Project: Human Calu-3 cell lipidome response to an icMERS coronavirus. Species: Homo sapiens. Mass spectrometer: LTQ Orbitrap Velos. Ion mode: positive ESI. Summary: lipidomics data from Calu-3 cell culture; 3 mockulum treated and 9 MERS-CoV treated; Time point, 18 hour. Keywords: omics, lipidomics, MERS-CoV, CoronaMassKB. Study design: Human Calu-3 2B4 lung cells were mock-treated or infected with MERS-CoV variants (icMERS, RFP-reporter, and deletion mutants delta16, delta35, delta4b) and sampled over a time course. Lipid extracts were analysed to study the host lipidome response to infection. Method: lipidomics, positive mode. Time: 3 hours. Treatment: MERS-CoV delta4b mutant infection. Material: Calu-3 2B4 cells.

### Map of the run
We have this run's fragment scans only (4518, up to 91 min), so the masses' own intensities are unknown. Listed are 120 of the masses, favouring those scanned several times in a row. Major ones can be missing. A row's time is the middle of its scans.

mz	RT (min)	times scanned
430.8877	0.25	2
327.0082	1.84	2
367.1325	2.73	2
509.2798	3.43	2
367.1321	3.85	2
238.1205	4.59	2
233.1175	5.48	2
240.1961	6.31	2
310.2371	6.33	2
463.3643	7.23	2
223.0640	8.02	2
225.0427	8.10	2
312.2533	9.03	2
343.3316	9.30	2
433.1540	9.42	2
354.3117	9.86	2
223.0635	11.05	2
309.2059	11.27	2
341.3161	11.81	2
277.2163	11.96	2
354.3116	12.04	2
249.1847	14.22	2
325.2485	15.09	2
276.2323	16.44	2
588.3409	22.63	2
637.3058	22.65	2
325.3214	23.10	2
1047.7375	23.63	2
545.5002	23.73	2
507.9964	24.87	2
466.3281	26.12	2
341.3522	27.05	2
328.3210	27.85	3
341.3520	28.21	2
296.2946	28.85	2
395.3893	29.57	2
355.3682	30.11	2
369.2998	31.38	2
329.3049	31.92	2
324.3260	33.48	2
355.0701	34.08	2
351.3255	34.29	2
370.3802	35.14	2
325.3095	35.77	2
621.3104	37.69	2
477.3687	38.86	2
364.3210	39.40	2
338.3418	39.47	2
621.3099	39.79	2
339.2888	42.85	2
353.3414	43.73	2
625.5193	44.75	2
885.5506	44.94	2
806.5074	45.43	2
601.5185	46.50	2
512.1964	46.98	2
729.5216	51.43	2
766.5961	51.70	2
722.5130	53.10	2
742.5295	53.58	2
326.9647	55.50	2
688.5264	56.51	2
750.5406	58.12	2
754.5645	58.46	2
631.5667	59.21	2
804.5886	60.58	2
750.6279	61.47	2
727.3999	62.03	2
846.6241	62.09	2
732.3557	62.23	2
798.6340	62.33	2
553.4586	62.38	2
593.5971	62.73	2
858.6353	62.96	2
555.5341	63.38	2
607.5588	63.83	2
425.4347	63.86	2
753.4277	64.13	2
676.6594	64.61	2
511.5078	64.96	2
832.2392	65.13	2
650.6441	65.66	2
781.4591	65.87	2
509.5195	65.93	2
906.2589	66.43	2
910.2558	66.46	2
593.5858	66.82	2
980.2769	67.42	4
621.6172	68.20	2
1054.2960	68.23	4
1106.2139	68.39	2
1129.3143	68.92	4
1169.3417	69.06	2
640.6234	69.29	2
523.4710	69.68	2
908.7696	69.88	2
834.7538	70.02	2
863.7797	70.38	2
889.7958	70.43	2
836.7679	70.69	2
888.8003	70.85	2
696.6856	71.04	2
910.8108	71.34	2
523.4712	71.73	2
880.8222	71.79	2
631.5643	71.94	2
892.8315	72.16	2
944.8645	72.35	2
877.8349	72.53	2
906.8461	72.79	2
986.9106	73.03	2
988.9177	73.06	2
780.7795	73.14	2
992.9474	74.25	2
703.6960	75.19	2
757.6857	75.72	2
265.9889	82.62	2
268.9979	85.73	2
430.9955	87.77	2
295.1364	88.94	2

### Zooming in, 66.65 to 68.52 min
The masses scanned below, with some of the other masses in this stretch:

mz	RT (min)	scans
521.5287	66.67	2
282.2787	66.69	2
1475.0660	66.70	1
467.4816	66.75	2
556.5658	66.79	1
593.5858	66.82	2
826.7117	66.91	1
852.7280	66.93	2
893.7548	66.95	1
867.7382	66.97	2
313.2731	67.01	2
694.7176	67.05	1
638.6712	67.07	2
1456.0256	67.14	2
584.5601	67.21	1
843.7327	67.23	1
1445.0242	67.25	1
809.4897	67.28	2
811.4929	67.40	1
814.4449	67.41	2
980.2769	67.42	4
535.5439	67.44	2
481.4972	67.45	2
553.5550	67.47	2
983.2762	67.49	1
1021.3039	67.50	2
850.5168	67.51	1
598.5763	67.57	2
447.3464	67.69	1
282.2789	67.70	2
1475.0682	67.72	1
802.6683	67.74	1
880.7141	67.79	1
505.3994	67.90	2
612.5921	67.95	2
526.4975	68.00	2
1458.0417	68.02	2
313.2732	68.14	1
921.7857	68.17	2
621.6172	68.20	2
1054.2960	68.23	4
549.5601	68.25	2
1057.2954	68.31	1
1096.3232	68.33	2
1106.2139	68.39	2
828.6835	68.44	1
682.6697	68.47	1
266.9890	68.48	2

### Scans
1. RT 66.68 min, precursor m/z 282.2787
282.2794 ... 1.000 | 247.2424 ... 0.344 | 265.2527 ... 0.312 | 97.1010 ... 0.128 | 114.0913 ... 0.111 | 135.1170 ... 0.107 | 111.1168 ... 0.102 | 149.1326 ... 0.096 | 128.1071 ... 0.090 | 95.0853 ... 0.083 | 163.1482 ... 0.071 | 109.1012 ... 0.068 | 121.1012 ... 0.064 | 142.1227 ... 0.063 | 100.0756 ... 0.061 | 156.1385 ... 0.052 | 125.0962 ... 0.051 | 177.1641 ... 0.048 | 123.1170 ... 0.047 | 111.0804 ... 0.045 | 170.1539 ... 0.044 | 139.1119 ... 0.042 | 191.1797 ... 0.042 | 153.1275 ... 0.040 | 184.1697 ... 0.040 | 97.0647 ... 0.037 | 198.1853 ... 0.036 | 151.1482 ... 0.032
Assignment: FA 18:1 amide, C18H35NO, [M+H]+ (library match).
Annotated peaks: m/z 95.0853 C7H11+; m/z 97.0647 C6H9O+; m/z 97.1010 C7H13+; m/z 100.0756 C5H10NO+; m/z 109.1012 C8H13+; m/z 111.0804 C7H11O+; m/z 111.1168 C8H15+; m/z 114.0913 C6H12NO+; m/z 121.1012 C9H13+; m/z 123.1170 C9H15+; m/z 125.0962 C8H13O+; m/z 128.1071 C7H14NO+; m/z 135.1170 C10H15+; m/z 139.1119 C9H15O+; m/z 142.1227 C8H16NO+; m/z 149.1326 C11H17+; m/z 151.1482 C11H19+; m/z 153.1275 C10H17O+; m/z 156.1385 C9H18NO+; m/z 170.1539 C10H20NO+; m/z 184.1697 C11H22NO+ loss of C7H14; m/z 198.1853 C12H24NO+ loss of C6H12; m/z 247.2424 C18H31+ loss of H2O + NH3; m/z 265.2527 C18H33O+ loss of NH3; m/z 282.2794 C18H36NO+ precursor

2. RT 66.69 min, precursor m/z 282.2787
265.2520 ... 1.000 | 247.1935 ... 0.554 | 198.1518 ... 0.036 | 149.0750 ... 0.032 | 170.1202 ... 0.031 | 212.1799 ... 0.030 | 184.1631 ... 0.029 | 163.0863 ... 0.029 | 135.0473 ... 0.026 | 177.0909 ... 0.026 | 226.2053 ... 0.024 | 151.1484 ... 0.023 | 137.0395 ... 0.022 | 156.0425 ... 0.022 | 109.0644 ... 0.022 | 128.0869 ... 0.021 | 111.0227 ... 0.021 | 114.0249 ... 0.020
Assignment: Ion formula C18H36NO+; adduct and structure open. Confidence 0.99.
Annotated peaks: m/z 265.2520 C18H33O+ loss of NH3

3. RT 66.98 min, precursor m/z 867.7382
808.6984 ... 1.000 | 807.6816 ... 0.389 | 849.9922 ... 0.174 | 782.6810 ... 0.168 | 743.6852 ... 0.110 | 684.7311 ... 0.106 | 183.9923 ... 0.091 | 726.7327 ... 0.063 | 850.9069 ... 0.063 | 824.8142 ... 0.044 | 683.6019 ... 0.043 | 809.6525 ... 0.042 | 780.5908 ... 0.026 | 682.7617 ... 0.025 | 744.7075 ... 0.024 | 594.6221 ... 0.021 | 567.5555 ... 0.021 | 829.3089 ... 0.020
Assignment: Tentative composition C51H99N2O8+. This ion alone may not settle the call.

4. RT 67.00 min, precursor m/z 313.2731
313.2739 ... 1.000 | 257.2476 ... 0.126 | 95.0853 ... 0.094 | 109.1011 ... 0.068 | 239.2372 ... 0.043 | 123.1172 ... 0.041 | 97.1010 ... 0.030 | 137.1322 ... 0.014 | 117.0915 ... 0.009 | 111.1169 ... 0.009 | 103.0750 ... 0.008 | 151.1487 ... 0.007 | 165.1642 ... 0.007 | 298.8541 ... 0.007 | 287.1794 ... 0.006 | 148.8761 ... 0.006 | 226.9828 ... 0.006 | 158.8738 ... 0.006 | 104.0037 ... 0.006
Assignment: Ion formula C19H37O3+; adduct and structure open. Confidence 1.00. Class: Glycerolipids.
Annotated peaks: m/z 95.0853 C7H11+; m/z 97.1010 C7H13+; m/z 103.0750 C5H11O2+; m/z 109.1011 C8H13+; m/z 111.1169 C8H15+; m/z 117.0915 C6H13O2+; m/z 123.1172 C9H15+; m/z 137.1322 C10H17+; m/z 151.1487 C11H19+; m/z 165.1642 C12H21+; m/z 239.2372 C16H31O+ loss of C3H6O2; m/z 257.2476 C16H33O2+ loss of C3H4O; m/z 313.2739 C19H37O3+ precursor

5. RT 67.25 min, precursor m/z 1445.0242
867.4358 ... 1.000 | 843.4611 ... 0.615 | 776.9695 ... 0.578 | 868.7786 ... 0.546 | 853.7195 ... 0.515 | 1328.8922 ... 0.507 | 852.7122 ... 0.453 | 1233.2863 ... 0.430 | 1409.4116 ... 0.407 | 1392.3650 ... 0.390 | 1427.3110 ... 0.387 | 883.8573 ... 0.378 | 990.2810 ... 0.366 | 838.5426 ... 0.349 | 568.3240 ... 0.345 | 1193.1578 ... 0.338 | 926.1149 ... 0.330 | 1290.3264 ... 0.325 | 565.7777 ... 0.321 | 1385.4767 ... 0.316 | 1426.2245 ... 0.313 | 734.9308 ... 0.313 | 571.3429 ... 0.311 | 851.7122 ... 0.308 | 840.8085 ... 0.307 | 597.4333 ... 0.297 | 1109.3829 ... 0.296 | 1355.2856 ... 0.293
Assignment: Tentative composition C77H149NNaO17P2+. This ion alone may not settle the call. Some main peaks are unassigned, so the spectrum may be mixed.

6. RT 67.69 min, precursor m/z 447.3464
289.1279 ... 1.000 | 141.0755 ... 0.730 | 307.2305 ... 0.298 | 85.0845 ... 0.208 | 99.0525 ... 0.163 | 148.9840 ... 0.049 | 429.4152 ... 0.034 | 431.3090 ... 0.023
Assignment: Tentative composition C28H47O4+. Some main peaks are unassigned, so the spectrum may be mixed.

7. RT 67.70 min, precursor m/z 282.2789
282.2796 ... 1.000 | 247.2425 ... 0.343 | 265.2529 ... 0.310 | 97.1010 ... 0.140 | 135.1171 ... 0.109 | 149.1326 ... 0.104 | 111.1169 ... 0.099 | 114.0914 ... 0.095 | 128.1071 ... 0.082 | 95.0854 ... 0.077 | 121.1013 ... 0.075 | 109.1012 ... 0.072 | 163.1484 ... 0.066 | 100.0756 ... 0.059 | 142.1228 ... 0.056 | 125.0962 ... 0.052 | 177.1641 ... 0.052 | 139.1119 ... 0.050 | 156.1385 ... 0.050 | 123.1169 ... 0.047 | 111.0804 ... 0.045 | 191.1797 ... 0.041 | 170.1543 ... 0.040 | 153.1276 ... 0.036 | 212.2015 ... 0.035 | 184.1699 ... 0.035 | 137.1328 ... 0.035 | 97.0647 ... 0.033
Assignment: [M+H]+ of FA 18:1 amide, C18H35NO; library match, given at the level the spectrum supports. Belongs to fatty acid amide.
Annotated peaks: m/z 95.0854 C7H11+; m/z 97.0647 C6H9O+; m/z 97.1010 C7H13+; m/z 100.0756 C5H10NO+; m/z 109.1012 C8H13+; m/z 111.0804 C7H11O+; m/z 111.1169 C8H15+; m/z 114.0914 C6H12NO+; m/z 121.1013 C9H13+; m/z 123.1169 C9H15+; m/z 125.0962 C8H13O+; m/z 128.1071 C7H14NO+; m/z 135.1171 C10H15+; m/z 137.1328 C10H17+; m/z 139.1119 C9H15O+; m/z 142.1228 C8H16NO+; m/z 149.1326 C11H17+; m/z 153.1276 C10H17O+; m/z 156.1385 C9H18NO+; m/z 170.1543 C10H20NO+; m/z 184.1699 C11H22NO+ loss of C7H14; m/z 212.2015 C13H26NO+ loss of C5H10; m/z 247.2425 C18H31+ loss of H2O + NH3; m/z 265.2529 C18H33O+ loss of NH3; m/z 282.2796 C18H36NO+ precursor

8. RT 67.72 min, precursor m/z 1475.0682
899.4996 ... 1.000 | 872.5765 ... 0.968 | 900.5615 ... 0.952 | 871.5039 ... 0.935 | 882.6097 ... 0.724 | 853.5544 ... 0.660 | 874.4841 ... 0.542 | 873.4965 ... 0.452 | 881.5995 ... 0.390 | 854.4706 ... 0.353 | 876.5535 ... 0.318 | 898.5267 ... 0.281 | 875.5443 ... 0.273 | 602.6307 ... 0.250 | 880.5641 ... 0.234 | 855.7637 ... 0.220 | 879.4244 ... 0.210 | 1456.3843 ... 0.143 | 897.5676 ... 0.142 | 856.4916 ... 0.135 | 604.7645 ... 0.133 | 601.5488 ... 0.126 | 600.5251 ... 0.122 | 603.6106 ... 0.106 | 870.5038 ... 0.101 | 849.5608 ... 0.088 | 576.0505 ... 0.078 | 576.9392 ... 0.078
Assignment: Tentative composition C81H154NO17P2+. Some main peaks are unassigned, so the spectrum may be mixed.

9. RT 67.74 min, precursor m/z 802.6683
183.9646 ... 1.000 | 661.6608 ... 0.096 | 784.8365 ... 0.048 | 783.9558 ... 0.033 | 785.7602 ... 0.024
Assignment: Likely the lipid PC O-38:1 (C46H92NO7P, [M+H]+). This scan alone may not settle the call. Confidence 0.77.
Annotated peaks: m/z 183.9646 C2H3NO7P+

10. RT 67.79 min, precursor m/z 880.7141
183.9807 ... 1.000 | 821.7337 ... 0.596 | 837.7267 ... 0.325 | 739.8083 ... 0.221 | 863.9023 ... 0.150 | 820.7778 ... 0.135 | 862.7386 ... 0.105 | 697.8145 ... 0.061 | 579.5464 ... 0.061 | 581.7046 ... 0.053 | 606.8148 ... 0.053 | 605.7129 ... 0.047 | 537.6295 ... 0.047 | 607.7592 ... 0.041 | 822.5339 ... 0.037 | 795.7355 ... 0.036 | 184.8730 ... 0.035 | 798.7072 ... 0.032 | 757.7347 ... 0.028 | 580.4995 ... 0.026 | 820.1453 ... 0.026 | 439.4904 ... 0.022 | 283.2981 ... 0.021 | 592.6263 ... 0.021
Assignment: Ion formula C50H100NNaO7P+; adduct and structure open. This ion alone may not settle the call.

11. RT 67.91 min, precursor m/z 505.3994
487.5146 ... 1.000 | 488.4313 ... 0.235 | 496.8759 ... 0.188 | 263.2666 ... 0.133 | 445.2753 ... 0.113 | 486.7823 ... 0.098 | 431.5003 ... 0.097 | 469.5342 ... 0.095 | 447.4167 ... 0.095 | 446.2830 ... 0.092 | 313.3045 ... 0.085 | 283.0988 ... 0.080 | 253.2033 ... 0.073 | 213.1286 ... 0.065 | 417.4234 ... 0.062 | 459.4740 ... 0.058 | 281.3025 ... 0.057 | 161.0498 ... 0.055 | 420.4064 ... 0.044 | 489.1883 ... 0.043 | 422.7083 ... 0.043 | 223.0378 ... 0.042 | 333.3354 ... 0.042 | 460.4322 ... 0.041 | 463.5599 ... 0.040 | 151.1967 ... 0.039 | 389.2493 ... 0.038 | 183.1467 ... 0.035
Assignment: Tentative composition C30H53N2O4+. This scan alone may not settle the call.

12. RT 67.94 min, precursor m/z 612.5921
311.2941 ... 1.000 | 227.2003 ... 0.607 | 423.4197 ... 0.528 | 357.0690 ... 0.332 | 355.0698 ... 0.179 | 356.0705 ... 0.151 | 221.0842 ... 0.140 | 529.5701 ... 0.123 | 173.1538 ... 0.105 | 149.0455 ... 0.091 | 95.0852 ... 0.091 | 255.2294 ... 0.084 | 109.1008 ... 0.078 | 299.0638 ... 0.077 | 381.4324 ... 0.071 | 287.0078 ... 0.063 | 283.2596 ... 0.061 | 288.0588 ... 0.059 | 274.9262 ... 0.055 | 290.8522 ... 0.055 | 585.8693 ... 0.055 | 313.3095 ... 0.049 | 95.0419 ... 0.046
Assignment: C38H78NO4+; most likely C38H74O4 as [M+NH4]+. No structure assigned. Confidence 0.93. Class: Fatty Acyls.
Annotated peaks: m/z 95.0852 C7H11+; m/z 109.1008 C8H13+; m/z 173.1538 C10H21O2+; m/z 227.2003 C14H27O2+; m/z 311.2941 C20H39O2+; m/z 313.3095 C20H41O2+; m/z 423.4197 C28H55O2+

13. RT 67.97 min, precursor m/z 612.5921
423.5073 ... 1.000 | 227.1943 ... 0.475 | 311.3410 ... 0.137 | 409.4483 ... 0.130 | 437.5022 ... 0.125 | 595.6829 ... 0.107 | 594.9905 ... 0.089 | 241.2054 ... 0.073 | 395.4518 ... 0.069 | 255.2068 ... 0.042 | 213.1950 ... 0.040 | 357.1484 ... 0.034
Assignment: Tentative composition C38H78NO4+. Some main peaks are unassigned, so the spectrum may be mixed.

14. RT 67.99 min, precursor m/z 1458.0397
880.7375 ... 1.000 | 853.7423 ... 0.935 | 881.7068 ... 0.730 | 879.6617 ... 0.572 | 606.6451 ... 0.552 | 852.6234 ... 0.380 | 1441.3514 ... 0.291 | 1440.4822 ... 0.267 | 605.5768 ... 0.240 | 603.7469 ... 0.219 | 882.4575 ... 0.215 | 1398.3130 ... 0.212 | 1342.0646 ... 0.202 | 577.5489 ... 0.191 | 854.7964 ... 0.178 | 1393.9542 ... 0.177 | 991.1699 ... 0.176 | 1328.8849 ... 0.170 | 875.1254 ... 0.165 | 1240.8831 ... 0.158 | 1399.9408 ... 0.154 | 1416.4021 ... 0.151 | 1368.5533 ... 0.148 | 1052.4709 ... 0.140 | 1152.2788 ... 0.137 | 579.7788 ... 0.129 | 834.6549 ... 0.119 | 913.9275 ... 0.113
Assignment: Tentative composition C81H151O17P2+. This ion alone may not settle the call. Some main peaks are unassigned, so the spectrum may be mixed.

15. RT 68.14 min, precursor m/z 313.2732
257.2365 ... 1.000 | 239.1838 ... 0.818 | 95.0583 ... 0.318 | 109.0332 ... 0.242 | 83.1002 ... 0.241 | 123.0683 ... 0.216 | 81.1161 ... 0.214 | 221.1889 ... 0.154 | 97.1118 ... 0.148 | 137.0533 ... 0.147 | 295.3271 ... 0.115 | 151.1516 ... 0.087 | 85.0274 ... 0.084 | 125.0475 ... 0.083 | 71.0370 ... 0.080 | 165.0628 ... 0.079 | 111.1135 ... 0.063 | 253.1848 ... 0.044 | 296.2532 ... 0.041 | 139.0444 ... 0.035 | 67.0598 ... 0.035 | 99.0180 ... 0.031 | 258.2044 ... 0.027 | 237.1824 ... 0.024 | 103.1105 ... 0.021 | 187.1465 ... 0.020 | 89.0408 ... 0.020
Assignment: Tentative composition C19H37O3+. This scan alone may not settle the call.

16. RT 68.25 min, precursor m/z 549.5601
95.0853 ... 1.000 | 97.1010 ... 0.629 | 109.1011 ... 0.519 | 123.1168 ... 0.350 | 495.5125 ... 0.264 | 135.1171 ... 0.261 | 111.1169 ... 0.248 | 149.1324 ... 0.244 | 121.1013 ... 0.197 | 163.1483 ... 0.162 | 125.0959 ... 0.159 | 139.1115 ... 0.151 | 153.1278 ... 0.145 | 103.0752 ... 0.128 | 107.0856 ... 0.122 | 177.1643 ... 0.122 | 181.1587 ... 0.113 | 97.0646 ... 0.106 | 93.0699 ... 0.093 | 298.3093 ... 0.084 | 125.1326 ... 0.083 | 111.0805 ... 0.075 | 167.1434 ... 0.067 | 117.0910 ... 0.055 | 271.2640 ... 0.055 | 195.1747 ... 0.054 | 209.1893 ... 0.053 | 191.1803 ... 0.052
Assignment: Tentative composition C37H73O2+. This scan alone may not settle the call. Confidence 0.76.
Annotated peaks: m/z 93.0699 C7H9+; m/z 95.0853 C7H11+; m/z 97.0646 C6H9O+; m/z 97.1010 C7H13+; m/z 103.0752 C5H11O2+; m/z 107.0856 C8H11+; m/z 109.1011 C8H13+; m/z 111.0805 C7H11O+; m/z 111.1169 C8H15+; m/z 117.0910 C6H13O2+; m/z 121.1013 C9H13+; m/z 123.1168 C9H15+; m/z 125.0959 C8H13O+; m/z 125.1326 C9H17+; m/z 135.1171 C10H15+; m/z 139.1115 C9H15O+; m/z 149.1324 C11H17+; m/z 153.1278 C10H17O+; m/z 163.1483 C12H19+; m/z 167.1434 C11H19O+; m/z 177.1643 C13H21+; m/z 181.1587 C12H21O+; m/z 191.1803 C14H23+; m/z 195.1747 C13H23O+; m/z 209.1893 C14H25O+; m/z 271.2640 C17H35O2+; m/z 495.5125 C33H67O2+ loss of C4H6

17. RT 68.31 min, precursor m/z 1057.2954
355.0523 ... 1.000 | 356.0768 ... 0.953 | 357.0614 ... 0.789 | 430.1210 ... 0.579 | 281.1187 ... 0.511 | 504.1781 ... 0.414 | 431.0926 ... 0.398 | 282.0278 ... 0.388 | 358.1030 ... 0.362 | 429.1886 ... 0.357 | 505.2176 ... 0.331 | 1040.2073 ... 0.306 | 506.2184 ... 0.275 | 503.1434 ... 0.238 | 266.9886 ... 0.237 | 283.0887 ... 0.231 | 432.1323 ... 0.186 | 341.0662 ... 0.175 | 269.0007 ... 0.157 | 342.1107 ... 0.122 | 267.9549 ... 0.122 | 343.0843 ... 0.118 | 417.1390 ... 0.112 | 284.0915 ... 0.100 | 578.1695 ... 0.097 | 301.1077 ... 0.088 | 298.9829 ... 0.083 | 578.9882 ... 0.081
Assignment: Likely siloxane background ion. This scan alone may not settle the call. Confidence 0.93.

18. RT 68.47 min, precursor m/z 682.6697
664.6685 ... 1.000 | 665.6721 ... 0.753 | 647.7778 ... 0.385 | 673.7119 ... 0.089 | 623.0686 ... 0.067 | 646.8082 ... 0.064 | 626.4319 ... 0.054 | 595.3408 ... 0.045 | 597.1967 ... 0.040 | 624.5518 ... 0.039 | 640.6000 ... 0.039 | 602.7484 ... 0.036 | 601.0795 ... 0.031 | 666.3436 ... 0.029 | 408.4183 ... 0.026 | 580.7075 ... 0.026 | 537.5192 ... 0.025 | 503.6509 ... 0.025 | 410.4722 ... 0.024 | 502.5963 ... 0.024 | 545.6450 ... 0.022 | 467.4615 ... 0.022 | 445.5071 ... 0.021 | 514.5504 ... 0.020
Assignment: Tentative composition C43H88NO4+.

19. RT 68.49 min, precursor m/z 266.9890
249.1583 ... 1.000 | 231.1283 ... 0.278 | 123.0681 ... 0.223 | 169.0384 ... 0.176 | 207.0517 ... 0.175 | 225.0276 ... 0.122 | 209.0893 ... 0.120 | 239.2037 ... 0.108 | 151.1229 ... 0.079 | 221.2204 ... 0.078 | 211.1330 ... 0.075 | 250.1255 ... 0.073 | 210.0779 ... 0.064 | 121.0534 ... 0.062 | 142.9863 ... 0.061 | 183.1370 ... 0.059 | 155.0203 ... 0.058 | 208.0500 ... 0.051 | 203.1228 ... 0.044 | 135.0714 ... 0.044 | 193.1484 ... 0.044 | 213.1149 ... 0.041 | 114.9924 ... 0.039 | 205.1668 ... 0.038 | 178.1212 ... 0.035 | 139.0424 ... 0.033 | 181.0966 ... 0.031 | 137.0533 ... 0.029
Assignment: Likely inorganic or metal-containing ion. This scan alone may not settle the call. Confidence 0.78.

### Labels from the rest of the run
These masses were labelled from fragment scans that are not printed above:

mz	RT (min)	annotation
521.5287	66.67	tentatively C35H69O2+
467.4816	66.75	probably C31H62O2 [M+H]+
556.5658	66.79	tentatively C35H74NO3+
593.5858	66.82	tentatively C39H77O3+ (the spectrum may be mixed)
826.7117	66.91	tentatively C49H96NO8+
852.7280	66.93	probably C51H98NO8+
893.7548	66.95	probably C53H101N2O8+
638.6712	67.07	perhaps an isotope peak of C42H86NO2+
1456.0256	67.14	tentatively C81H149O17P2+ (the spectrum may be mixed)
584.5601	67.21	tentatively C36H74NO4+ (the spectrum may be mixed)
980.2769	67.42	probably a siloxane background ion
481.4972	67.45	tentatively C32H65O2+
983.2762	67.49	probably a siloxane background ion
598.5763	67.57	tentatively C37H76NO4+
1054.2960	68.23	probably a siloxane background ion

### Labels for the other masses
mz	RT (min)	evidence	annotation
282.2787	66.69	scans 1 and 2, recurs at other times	putatively FA 18:1 amide, C18H35NO [M+H]+, usually a lab contaminant (perhaps background, or a peak's tail)
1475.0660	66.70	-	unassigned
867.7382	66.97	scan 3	tentatively C51H99N2O8+
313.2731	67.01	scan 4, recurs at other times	C19H37O3+ (perhaps background, or a peak's tail)
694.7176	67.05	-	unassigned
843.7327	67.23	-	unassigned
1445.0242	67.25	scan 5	tentatively C77H149NNaO17P2+ (the spectrum may be mixed)
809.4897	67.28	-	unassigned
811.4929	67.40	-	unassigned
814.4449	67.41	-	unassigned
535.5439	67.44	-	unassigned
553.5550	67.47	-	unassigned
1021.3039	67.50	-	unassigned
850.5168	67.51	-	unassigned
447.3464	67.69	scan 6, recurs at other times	tentatively C28H47O4+ (the spectrum may be mixed) (perhaps background, or a peak's tail)
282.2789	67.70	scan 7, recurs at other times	putatively FA 18:1 amide, C18H35NO [M+H]+, usually a lab contaminant (perhaps background, or a peak's tail)
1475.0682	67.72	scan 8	tentatively C81H154NO17P2+ (the spectrum may be mixed)
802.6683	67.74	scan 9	likely PC O-38:1, C46H92NO7P [M+H]+
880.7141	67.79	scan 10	probably C50H100NNaO7P+
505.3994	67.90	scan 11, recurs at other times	tentatively C30H53N2O4+ (perhaps background, or a peak's tail)
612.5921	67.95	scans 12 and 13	probably C38H74O4 [M+NH4]+
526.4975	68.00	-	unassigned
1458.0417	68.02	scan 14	tentatively C81H151O17P2+ (the spectrum may be mixed)
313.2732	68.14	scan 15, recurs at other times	tentatively C19H37O3+ (perhaps background, or a peak's tail)
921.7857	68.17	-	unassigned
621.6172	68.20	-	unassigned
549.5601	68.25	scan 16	tentatively C37H73O2+
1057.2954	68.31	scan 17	probably a siloxane background ion
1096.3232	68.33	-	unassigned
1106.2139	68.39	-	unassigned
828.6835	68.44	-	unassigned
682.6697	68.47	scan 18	tentatively C43H88NO4+
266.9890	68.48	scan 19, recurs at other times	probably an inorganic or metal-containing ion (perhaps background, or a peak's tail)